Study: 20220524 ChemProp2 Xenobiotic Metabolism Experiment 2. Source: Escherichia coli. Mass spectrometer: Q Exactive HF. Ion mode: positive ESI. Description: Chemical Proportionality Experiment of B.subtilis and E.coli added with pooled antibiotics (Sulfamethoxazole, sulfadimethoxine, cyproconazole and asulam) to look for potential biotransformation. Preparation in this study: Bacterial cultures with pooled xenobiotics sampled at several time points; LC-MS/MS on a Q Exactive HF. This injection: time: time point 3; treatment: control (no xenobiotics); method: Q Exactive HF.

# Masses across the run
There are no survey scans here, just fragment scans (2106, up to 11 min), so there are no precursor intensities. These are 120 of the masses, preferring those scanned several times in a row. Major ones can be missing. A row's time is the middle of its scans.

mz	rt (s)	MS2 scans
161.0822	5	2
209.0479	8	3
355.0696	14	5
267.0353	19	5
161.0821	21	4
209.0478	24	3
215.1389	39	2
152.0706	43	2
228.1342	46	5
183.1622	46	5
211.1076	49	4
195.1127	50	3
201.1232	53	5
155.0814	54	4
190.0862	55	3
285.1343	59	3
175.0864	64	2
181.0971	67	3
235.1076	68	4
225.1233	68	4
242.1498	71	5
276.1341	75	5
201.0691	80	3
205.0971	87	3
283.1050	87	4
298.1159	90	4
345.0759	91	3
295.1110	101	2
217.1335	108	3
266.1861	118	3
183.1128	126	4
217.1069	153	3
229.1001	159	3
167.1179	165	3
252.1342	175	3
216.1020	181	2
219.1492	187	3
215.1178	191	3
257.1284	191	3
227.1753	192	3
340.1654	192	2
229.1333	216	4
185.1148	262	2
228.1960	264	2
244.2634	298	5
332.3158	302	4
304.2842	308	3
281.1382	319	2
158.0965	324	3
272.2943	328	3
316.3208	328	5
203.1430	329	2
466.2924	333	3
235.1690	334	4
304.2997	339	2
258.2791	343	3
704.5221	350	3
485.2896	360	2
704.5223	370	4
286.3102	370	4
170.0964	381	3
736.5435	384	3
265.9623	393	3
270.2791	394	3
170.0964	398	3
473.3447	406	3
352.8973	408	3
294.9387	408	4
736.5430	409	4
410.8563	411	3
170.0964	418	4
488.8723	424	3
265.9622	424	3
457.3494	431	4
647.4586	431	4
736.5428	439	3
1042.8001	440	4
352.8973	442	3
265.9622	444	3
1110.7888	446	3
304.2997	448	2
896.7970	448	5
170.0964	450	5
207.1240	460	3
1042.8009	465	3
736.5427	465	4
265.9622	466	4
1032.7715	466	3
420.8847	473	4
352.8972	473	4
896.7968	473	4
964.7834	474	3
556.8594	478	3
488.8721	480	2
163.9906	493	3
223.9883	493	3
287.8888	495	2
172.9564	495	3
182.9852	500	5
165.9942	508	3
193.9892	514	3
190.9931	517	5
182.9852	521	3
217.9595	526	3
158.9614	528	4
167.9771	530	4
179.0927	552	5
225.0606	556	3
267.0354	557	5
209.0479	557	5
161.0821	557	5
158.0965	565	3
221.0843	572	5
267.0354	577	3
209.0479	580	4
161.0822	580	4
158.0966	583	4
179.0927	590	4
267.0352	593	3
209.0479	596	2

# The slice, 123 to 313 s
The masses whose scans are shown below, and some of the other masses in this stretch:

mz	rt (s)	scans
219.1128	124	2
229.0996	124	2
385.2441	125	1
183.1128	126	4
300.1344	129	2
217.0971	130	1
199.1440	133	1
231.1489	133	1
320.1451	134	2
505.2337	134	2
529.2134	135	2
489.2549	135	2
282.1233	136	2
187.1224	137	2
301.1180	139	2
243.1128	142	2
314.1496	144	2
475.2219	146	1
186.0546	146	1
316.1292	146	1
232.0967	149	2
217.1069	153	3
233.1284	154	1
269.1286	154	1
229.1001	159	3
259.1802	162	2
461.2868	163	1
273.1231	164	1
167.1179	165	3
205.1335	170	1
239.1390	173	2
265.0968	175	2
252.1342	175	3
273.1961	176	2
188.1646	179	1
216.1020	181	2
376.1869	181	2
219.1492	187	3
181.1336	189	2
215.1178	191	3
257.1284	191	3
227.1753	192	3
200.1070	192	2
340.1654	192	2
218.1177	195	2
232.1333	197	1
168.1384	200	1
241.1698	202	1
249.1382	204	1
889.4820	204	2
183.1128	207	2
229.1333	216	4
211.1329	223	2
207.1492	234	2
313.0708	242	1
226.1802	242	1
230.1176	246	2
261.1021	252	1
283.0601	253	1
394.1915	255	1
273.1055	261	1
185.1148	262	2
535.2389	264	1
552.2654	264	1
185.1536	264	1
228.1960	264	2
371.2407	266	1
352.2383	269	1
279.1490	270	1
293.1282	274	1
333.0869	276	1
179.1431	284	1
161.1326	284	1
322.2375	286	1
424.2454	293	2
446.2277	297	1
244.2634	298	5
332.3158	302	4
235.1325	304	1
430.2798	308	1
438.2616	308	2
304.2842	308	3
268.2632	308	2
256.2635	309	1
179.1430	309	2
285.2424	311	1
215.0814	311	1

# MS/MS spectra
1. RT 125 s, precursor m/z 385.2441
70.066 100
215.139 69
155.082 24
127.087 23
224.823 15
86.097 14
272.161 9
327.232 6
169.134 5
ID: Ion C18H33N4O5+, likely [M+H]+ of C18H32N4O5; structure open. Class: Polypeptides.
Possible structures for C18H32N4O5 [M+H]+ (probability):
- CC(C)CC(N)C(=O)NCC(=O)N1CCCC1C(=O)NC(C(=O)O)C(C)C (in silico): 0.11
- CCC(C)C(N)C(=O)NCC(=O)N1CCCC1C(=O)NC(C(=O)O)C(C)C (in silico): 0.09
- not listed: 0.80
Peak formulas, by exact mass:
- 70.066 = C4H8N+
- 86.097 = C5H12N+
- 127.087 = C6H11N2O+
- 155.082 = C7H11N2O2+
- 169.134 = C9H17N2O+
- 215.139 = C10H19N2O3+
- 272.161 = C12H22N3O4+

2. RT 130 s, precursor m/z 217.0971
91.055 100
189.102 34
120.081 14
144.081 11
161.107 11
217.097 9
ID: The ion is C12H13N2O2+.
Peak formulas, by exact mass:
- 91.055 = C7H7+
- 120.081 = C8H10N+ (loss of C4H3NO2)
- 144.081 = C10H10N+ (loss of C2H3NO2)
- 161.107 = C10H13N2+ (loss of C2O2)
- 189.102 = C11H13N2O+ (loss of CO)
- 217.097 = C12H13N2O2+ (precursor)

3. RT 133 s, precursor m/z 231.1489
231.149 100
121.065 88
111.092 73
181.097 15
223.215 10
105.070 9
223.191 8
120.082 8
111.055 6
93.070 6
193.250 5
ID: The ion is C14H19N2O+.
Peak formulas, by exact mass:
- 93.070 = C7H9+
- 105.070 = C8H9+
- 111.055 = C5H7N2O+
- 111.092 = C6H11N2+
- 120.082 = C8H10N+
- 121.065 = C8H9O+
- 231.149 = C14H19N2O+ (precursor)

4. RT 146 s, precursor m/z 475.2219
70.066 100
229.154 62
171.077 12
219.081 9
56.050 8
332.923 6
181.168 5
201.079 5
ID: Ion C20H35N4O7S+, likely [M+H]+ of C20H34N4O7S; structure open.
Possible structures for C20H34N4O7S [M+H]+ (probability):
- CCC(C)C(NC(=O)C1CCCN1C(=O)C(CCSC)NC(=O)C(N)CC(=O)O)C(=O)O (in silico): 0.08
- CSCCC(NC(=O)C(N)CC(=O)O)C(=O)N1CCCC1C(=O)NC(CC(C)C)C(=O)O (in silico): 0.04
- not listed: 0.88
Peak formulas, by exact mass:
- 56.050 = C3H6N+
- 70.066 = C4H8N+
- 171.077 = C7H11N2O3+
- 229.154 = C11H21N2O3+

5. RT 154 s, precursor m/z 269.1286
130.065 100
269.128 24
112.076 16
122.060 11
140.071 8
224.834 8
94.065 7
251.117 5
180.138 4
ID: The ion is C16H17N2O2+.
Peak formulas, by exact mass:
- 94.065 = C6H8N+
- 112.076 = C6H10NO+
- 122.060 = C7H8NO+
- 130.065 = C9H8N+
- 140.071 = C7H10NO2+
- 269.128 = C16H17N2O2+ (precursor)

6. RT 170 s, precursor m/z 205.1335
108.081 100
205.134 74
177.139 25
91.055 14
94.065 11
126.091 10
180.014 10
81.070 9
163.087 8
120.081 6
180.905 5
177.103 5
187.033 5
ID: The ion is C12H17N2O+.
Peak formulas, by exact mass:
- 81.070 = C6H9+
- 91.055 = C7H7+
- 94.065 = C6H8N+
- 108.081 = C7H10N+ (loss of C5H7NO)
- 120.081 = C8H10N+ (loss of C4H7NO)
- 126.091 = C7H12NO+ (loss of C5H5N)
- 163.087 = C9H11N2O+ (loss of C3H6)
- 177.103 = C10H13N2O+ (loss of C2H4)
- 177.139 = C11H17N2+ (loss of CO)
- 205.134 = C12H17N2O+ (precursor)

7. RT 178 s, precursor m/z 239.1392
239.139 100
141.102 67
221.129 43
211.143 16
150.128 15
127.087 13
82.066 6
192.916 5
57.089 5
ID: The ion is C12H19N2O3+.
Peak formulas, by exact mass:
- 82.066 = C5H8N+
- 127.087 = C6H11N2O+
- 141.102 = C7H13N2O+ (loss of C5H6O2)
- 150.128 = C10H16N+ (loss of C2H3NO3)
- 221.129 = C12H17N2O2+ (loss of H2O)
- 239.139 = C12H19N2O3+ (precursor)

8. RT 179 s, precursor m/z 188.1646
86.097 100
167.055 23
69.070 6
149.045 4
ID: Ion C10H22NO2+, likely [M+H]+ of C10H21NO2; structure open.
Peak formulas, by exact mass:
- 69.070 = C5H9+
- 86.097 = C5H12N+

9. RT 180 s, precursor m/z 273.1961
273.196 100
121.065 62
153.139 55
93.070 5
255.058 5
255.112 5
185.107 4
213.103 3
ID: The ion is C17H25N2O+.
Peak formulas, by exact mass:
- 93.070 = C7H9+
- 121.065 = C8H9O+
- 153.139 = C9H17N2+
- 185.107 = C12H13N2+ (loss of C5H12O)
- 273.196 = C17H25N2O+ (precursor)

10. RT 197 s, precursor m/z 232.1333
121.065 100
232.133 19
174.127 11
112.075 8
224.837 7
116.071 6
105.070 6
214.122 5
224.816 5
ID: The ion is C14H18NO2+. Class: Phenols.
Peak formulas, by exact mass:
- 105.070 = C8H9+
- 112.075 = C6H10NO+
- 116.071 = C5H10NO2+
- 121.065 = C8H9O+
- 214.122 = C14H16NO+ (loss of H2O)
- 232.133 = C14H18NO2+ (precursor)

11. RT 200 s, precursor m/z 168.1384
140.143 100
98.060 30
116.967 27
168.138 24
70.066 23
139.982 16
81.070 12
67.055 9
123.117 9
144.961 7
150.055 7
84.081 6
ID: The ion is C10H18NO+.
Peak formulas, by exact mass:
- 67.055 = C5H7+
- 70.066 = C4H8N+ (loss of C6H10O)
- 81.070 = C6H9+ (loss of C4H9NO)
- 84.081 = C5H10N+ (loss of C5H8O)
- 98.060 = C5H8NO+ (loss of C5H10)
- 123.117 = C9H15+ (loss of CH3NO)
- 140.143 = C9H18N+ (loss of CO)
- 168.138 = C10H18NO+ (precursor)

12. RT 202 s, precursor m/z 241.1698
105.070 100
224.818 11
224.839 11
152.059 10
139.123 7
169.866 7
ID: Ion C16H21N2+, likely [M+H]+ of C16H20N2; structure open. Class: Benzene and substituted derivatives.
Peak formulas, by exact mass:
- 105.070 = C8H9+
- 139.123 = C8H15N2+

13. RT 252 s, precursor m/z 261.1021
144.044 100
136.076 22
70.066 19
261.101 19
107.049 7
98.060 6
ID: Ion C17H13N2O+, likely [M+H]+ of C17H12N2O; structure open.
Peak formulas, by exact mass:
- 107.049 = C7H7O+
- 144.044 = C9H6NO+
- 261.101 = C17H13N2O+ (precursor)

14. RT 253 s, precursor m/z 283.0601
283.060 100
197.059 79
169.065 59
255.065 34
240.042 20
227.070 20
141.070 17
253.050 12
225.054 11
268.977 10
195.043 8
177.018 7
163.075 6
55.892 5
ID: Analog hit: 8-Hydroxydaidzein | O=c1c(-c2ccc(O)cc2)coc2c(O)c(O)ccc12 | [M+H]+ | delta +12.0000 | +C. Ion C16H11O5+, neutral C16H10O5. Treat the relationship as a lead only.
Peak formulas, by exact mass:
- 169.065 = C12H9O+
- 197.059 = C13H9O2+ (loss of C3H2O3)
- 227.070 = C14H11O3+ (loss of C2O2)
- 253.050 = C15H9O4+ (loss of CH2O)
- 255.065 = C15H11O4+ (loss of CO)
- 283.060 = C16H11O5+ (precursor)

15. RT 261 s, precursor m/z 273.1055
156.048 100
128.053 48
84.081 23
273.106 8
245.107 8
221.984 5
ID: The ion is C15H17N2OS+.
Peak formulas, by exact mass:
- 84.081 = C5H10N+
- 128.053 = C6H10NS+
- 156.048 = C7H10NOS+
- 273.106 = C15H17N2OS+ (precursor)

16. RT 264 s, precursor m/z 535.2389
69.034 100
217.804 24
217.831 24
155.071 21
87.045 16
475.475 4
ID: The ion is C24H39O13+. This ion alone may not settle the call.
Peak formulas, by exact mass:
- 69.034 = C4H5O+
- 87.045 = C4H7O2+
- 155.071 = C8H11O3+

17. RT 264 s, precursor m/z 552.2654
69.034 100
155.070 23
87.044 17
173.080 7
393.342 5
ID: [M+NH4]+ of C24H38O13, probably CC(O)CC(=O)OC(C)CC(=O)OC(C)CC(=O)OC(C)CC(=O)OC(C)CC(=O)OC(C)CC(=O)O. Class: Carboxylic acids and derivatives.
Possible structures for C24H38O13 [M+NH4]+ (probability):
- CC(O)CC(=O)OC(C)CC(=O)OC(C)CC(=O)OC(C)CC(=O)OC(C)CC(=O)OC(C)CC(=O)O: 0.78
- not listed: 0.22
Peak formulas, by exact mass:
- 69.034 = C4H5O+
- 87.044 = C4H7O2+
- 155.070 = C8H11O3+
- 173.080 = C8H13O4+

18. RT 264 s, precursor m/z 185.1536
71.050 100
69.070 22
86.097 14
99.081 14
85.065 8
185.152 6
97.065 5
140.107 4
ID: Precursor ion composition C11H21O2+; no structure assigned.
Peak formulas, by exact mass:
- 69.070 = C5H9+
- 71.050 = C4H7O+
- 85.065 = C5H9O+
- 97.065 = C6H9O+ (loss of C5H12O)
- 99.081 = C6H11O+ (loss of C5H10O)
- 185.152 = C11H21O2+ (precursor)

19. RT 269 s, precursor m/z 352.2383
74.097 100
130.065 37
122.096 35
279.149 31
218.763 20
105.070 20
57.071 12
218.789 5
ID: Best formula C22H29N3O as [M+H]+; not identified further.
Peak formulas, by exact mass:
- 57.071 = C4H9+
- 74.097 = C4H12N+
- 105.070 = C8H9+
- 122.096 = C8H12N+
- 130.065 = C9H8N+
- 279.149 = C18H19N2O+ (loss of C4H11N)

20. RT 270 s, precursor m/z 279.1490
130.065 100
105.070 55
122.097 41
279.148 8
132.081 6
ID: The ion is C18H19N2O+. Class: Indoles and derivatives.
Peak formulas, by exact mass:
- 105.070 = C8H9+
- 122.097 = C8H12N+
- 130.065 = C9H8N+
- 132.081 = C9H10N+
- 279.148 = C18H19N2O+ (precursor)

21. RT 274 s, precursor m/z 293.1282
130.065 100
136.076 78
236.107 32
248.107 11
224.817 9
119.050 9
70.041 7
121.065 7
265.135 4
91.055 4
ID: Formula C18H16N2O2 ([M+H]+), rings plus double bonds: 12. No structure assigned.
Peak formulas, by exact mass:
- 91.055 = C7H7+
- 119.050 = C8H7O+
- 121.065 = C8H9O+
- 130.065 = C9H8N+
- 136.076 = C8H10NO+
- 236.107 = C16H14NO+ (loss of C2H3NO)
- 248.107 = C17H14NO+ (loss of CH3NO)

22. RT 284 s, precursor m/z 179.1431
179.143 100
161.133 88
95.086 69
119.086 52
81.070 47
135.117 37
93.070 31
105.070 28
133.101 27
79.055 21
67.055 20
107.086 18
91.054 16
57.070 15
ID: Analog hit: 12-Hydroxy lauric acid | O=C(O)CCCCCCCCCCCO | [M+H-2H2O]+ | delta -2.0157 | -H2. Ion formula C12H19O+. The formula is firmer than the structure.
Peak formulas, by exact mass:
- 57.070 = C4H9+
- 67.055 = C5H7+
- 79.055 = C6H7+
- 81.070 = C6H9+ (loss of C6H10O)
- 91.054 = C7H7+ (loss of C5H12O)
- 93.070 = C7H9+ (loss of C5H10O)
- 95.086 = C7H11+ (loss of C5H8O)
- 105.070 = C8H9+ (loss of C4H10O)
- 107.086 = C8H11+ (loss of C4H8O)
- 119.086 = C9H11+ (loss of C3H8O)
- 133.101 = C10H13+ (loss of C2H6O)
- 135.117 = C10H15+ (loss of C2H4O)
- 161.133 = C12H17+ (loss of H2O)
- 179.143 = C12H19O+ (precursor)

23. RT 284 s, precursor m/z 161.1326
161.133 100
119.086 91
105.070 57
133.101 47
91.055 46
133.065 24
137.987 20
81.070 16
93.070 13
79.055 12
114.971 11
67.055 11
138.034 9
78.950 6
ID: The ion is C12H17+.
Peak formulas, by exact mass:
- 67.055 = C5H7+ (loss of C7H10)
- 79.055 = C6H7+ (loss of C6H10)
- 81.070 = C6H9+ (loss of C6H8)
- 91.055 = C7H7+ (loss of C5H10)
- 93.070 = C7H9+ (loss of C5H8)
- 105.070 = C8H9+ (loss of C4H8)
- 119.086 = C9H11+ (loss of C3H6)
- 133.101 = C10H13+ (loss of C2H4)
- 161.133 = C12H17+ (precursor)

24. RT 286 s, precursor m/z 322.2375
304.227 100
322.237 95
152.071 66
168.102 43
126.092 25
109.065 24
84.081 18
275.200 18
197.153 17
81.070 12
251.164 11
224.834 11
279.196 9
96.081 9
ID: Ion C19H32NO3+, likely [M+H]+ of C19H31NO3; structure open.
Peak formulas, by exact mass:
- 81.070 = C6H9+
- 84.081 = C5H10N+
- 96.081 = C6H10N+
- 109.065 = C7H9O+
- 126.092 = C7H12NO+
- 152.071 = C8H10NO2+
- 168.102 = C9H14NO2+
- 197.153 = C12H21O2+
- 251.164 = C15H23O3+ (loss of C4H9N)
- 275.200 = C18H27O2+ (loss of CH5NO)
- 279.196 = C17H27O3+ (loss of C2H5N)
- 304.227 = C19H30NO2+ (loss of H2O)
- 322.237 = C19H32NO3+ (precursor)

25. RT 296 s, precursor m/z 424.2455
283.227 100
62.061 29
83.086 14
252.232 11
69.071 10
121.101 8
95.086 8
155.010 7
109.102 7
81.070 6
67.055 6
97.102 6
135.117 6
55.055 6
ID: LPE 14:1, C19H38NO7P, [M+H]+; lysophosphatidylethanolamine by its class-specific fragments. The chain is known only by its carbons and double bonds.
Peak formulas, by exact mass:
- 55.055 = C4H7+
- 62.061 = C2H8NO+
- 67.055 = C5H7+
- 69.071 = C5H9+
- 81.070 = C6H9+
- 83.086 = C6H11+
- 95.086 = C7H11+
- 97.102 = C7H13+
- 109.102 = C8H13+
- 121.101 = C9H13+
- 135.117 = C10H15+
- 155.010 = C3H8O5P+
- 252.232 = C16H30NO+
- 283.227 = C17H31O3+

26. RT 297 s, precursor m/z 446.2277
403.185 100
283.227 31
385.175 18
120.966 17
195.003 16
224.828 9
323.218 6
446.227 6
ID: Elutes with scan 25, and the two masses fit one molecule, C19H38NO7P, as [M+H]+ there and [M+Na]+ here. A weak lead: LPE 14:1, C19H38NO7P, [M+Na]+.
Peak formulas, by exact mass:
- 195.003 = C3H9NaO6P+
- 283.227 = C17H31O3+
- 385.175 = C17H31NaO6P+ (loss of C2H7NO)
- 403.185 = C17H33NaO7P+ (loss of C2H5N)
- 446.227 = C19H38NNaO7P+ (precursor)

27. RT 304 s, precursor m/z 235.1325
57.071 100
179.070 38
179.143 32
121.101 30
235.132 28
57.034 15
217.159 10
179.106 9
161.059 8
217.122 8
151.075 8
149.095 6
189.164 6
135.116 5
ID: Ion C14H19O3+, likely [M+H]+ of C14H18O3; structure open.
Peak formulas, by exact mass:
- 57.034 = C3H5O+
- 57.071 = C4H9+
- 121.101 = C9H13+
- 135.116 = C10H15+
- 149.095 = C10H13O+ (loss of C4H6O2)
- 151.075 = C9H11O2+ (loss of C5H8O)
- 161.059 = C10H9O2+ (loss of C4H10O)
- 179.070 = C10H11O3+ (loss of C4H8)
- 179.143 = C12H19O+ (loss of C2O2)
- 217.122 = C14H17O2+ (loss of H2O)
- 235.132 = C14H19O3+ (precursor)

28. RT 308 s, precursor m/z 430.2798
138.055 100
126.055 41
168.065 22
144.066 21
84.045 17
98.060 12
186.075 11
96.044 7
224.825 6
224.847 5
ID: The ion is C22H40NO7+. Class: Organooxygen compounds.
Possible structures for C22H41NO8 [M+H-H2O]+ (probability):
- CCCCCCCCCCCC(O)CC(=O)OC1C(O)C(CO)OC(O)C1NC(C)=O: 0.09
- not listed: 0.91
Peak formulas, by exact mass:
- 84.045 = C4H6NO+
- 96.044 = C5H6NO+
- 98.060 = C5H8NO+
- 126.055 = C6H8NO2+
- 138.055 = C7H8NO2+
- 144.066 = C6H10NO3+
- 168.065 = C8H10NO3+
- 186.075 = C8H12NO4+

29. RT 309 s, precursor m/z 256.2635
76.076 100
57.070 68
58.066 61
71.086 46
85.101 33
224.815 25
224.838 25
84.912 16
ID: The ion is C16H34NO+.
Possible structures for C16H33NO [M+H]+ (probability):
- CCCCCCCCCCC=CCNCCCO: 0.31
- not listed: 0.69
Peak formulas, by exact mass:
- 57.070 = C4H9+
- 58.066 = C3H8N+
- 71.086 = C5H11+
- 76.076 = C3H10NO+
- 85.101 = C6H13+

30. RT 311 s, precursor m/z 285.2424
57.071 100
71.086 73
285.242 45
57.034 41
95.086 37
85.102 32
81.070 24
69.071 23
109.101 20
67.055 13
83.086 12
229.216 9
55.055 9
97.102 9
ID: The ion is C17H33O3+. Class: Glycerolipids.
Peak formulas, by exact mass:
- 55.055 = C4H7+
- 57.034 = C3H5O+
- 57.071 = C4H9+
- 67.055 = C5H7+
- 69.071 = C5H9+
- 71.086 = C5H11+
- 81.070 = C6H9+
- 83.086 = C6H11+
- 85.102 = C6H13+
- 95.086 = C7H11+
- 97.102 = C7H13+
- 109.101 = C8H13+
- 229.216 = C14H29O2+ (loss of C3H4O)
- 285.242 = C17H33O3+ (precursor)

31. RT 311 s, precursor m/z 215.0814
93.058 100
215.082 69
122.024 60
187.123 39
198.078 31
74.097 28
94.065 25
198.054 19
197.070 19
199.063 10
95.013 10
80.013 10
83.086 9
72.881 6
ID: Ion C12H11N2O2+, likely [M+H]+ of C12H10N2O2; structure open.
Possible structures for C12H10N2O2 [M+H]+ (probability):
- 4-phenyldiazenylbenzene-1,3-diol, Oc1ccc(N=Nc2ccccc2)c(O)c1: 0.18
- 2-phenyldiazenylbenzene-1,3-diol, Oc1cccc(O)c1N=Nc1ccccc1: 0.17
- 5-(phenylhydrazinylidene)cyclohex-3-ene-1,2-dione, O=C1C=CC(=NNc2ccccc2)CC1=O: 0.06
- not listed: 0.59
Peak formulas, by exact mass:
- 80.013 = C4H2NO+
- 93.058 = C6H7N+•
- 94.065 = C6H8N+
- 95.013 = C5H3O2+
- 122.024 = C6H4NO2+ (loss of C6H7N)
- 197.070 = C12H9N2O+ (loss of H2O)
- 198.054 = C12H8NO2+ (loss of NH3)
- 198.078 = C12H10N2O+•
- 199.063 = C12H9NO2+•
- 215.082 = C12H11N2O2+ (precursor)

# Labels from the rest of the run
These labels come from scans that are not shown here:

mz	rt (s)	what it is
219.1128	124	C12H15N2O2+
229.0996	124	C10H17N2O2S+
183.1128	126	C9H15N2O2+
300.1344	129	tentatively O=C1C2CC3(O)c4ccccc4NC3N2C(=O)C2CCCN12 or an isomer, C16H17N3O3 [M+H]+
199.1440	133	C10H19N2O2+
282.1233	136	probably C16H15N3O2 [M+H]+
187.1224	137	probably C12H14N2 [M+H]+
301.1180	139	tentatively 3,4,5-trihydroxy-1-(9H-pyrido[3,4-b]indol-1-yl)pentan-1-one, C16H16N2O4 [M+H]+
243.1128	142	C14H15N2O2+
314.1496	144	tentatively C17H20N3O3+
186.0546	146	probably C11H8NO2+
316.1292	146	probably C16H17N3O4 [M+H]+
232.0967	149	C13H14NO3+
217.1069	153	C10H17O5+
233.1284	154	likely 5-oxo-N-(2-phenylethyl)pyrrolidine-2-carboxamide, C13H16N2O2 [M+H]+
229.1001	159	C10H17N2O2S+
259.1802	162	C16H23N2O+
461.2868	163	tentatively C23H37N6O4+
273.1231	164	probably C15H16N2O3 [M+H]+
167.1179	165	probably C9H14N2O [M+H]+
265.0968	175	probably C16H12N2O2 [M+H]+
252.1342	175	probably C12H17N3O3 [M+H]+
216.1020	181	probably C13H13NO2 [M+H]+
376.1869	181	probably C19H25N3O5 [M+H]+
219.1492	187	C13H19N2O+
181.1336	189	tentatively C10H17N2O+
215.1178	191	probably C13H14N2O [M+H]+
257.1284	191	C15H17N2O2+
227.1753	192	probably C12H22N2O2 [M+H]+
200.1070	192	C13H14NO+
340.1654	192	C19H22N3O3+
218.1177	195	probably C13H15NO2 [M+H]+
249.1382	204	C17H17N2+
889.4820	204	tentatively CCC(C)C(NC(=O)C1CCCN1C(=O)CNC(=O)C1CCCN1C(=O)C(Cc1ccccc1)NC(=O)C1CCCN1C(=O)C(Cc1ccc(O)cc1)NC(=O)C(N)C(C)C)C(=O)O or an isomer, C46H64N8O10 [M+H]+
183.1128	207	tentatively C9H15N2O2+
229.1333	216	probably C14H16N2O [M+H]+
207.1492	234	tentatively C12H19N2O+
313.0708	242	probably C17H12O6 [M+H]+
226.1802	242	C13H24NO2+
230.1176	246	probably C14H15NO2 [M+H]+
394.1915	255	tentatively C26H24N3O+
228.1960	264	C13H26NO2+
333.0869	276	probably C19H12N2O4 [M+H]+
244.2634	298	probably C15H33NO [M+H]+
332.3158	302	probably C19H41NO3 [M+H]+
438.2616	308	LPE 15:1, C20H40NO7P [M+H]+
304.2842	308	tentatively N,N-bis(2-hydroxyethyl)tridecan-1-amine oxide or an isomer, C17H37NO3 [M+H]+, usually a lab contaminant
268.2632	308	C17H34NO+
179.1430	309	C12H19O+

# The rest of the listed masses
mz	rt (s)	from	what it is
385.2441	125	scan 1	probably C18H32N4O5 [M+H]+
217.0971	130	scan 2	C12H13N2O2+
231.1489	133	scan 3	C14H19N2O+
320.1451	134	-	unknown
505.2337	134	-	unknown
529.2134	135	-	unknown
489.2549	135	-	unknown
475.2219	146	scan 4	probably C20H34N4O7S [M+H]+
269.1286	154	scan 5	C16H17N2O2+
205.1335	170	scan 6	C12H17N2O+
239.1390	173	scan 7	C12H19N2O3+
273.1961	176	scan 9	C17H25N2O+
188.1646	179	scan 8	probably C10H21NO2 [M+H]+
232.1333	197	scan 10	C14H18NO2+
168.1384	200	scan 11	C10H18NO+
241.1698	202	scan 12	probably C16H20N2 [M+H]+
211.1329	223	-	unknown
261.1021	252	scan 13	probably C17H12N2O [M+H]+
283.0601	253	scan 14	probably C16H10O5 [M+H]+
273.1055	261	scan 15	C15H17N2OS+
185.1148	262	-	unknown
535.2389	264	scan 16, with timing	probably [M+H]+ of the molecule that gives 552.2654 (C24H38O13), usually a lab contaminant
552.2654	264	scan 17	likely CC(O)CC(=O)OC(C)CC(=O)OC(C)CC(=O)OC(C)CC(=O)OC(C)CC(=O)OC(C)CC(=O)O, C24H38O13 [M+NH4]+, usually a lab contaminant
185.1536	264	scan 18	C11H21O2+
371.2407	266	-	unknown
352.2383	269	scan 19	probably C22H29N3O [M+H]+
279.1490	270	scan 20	C18H19N2O+
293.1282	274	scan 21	probably C18H16N2O2 [M+H]+
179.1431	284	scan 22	C12H19O+
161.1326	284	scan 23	C12H17+
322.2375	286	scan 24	probably C19H31NO3 [M+H]+
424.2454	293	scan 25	LPE 14:1, C19H38NO7P [M+H]+
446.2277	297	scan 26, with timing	probably [M+Na]+ of the molecule that gives 424.2454 (LPE 14:1)
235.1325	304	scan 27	probably C14H18O3 [M+H]+
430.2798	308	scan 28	C22H40NO7+
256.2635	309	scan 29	C16H34NO+
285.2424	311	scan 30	C17H33O3+
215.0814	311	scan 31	probably C12H10N2O2 [M+H]+

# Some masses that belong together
- At 264 s, 2 masses probably come from one molecule, likely CC(O)CC(=O)OC(C)CC(=O)OC(C)CC(=O)OC(C)CC(=O)OC(C)CC(=O)OC(C)CC(=O)O (C24H38O13), usually a lab contaminant: 552.2654 [M+NH4]+ and 535.2389 [M+H]+.
- At 293 s, 2 masses probably come from one molecule, LPE 14:1 (C19H38NO7P): 424.2454 [M+H]+ and 446.2277 [M+Na]+.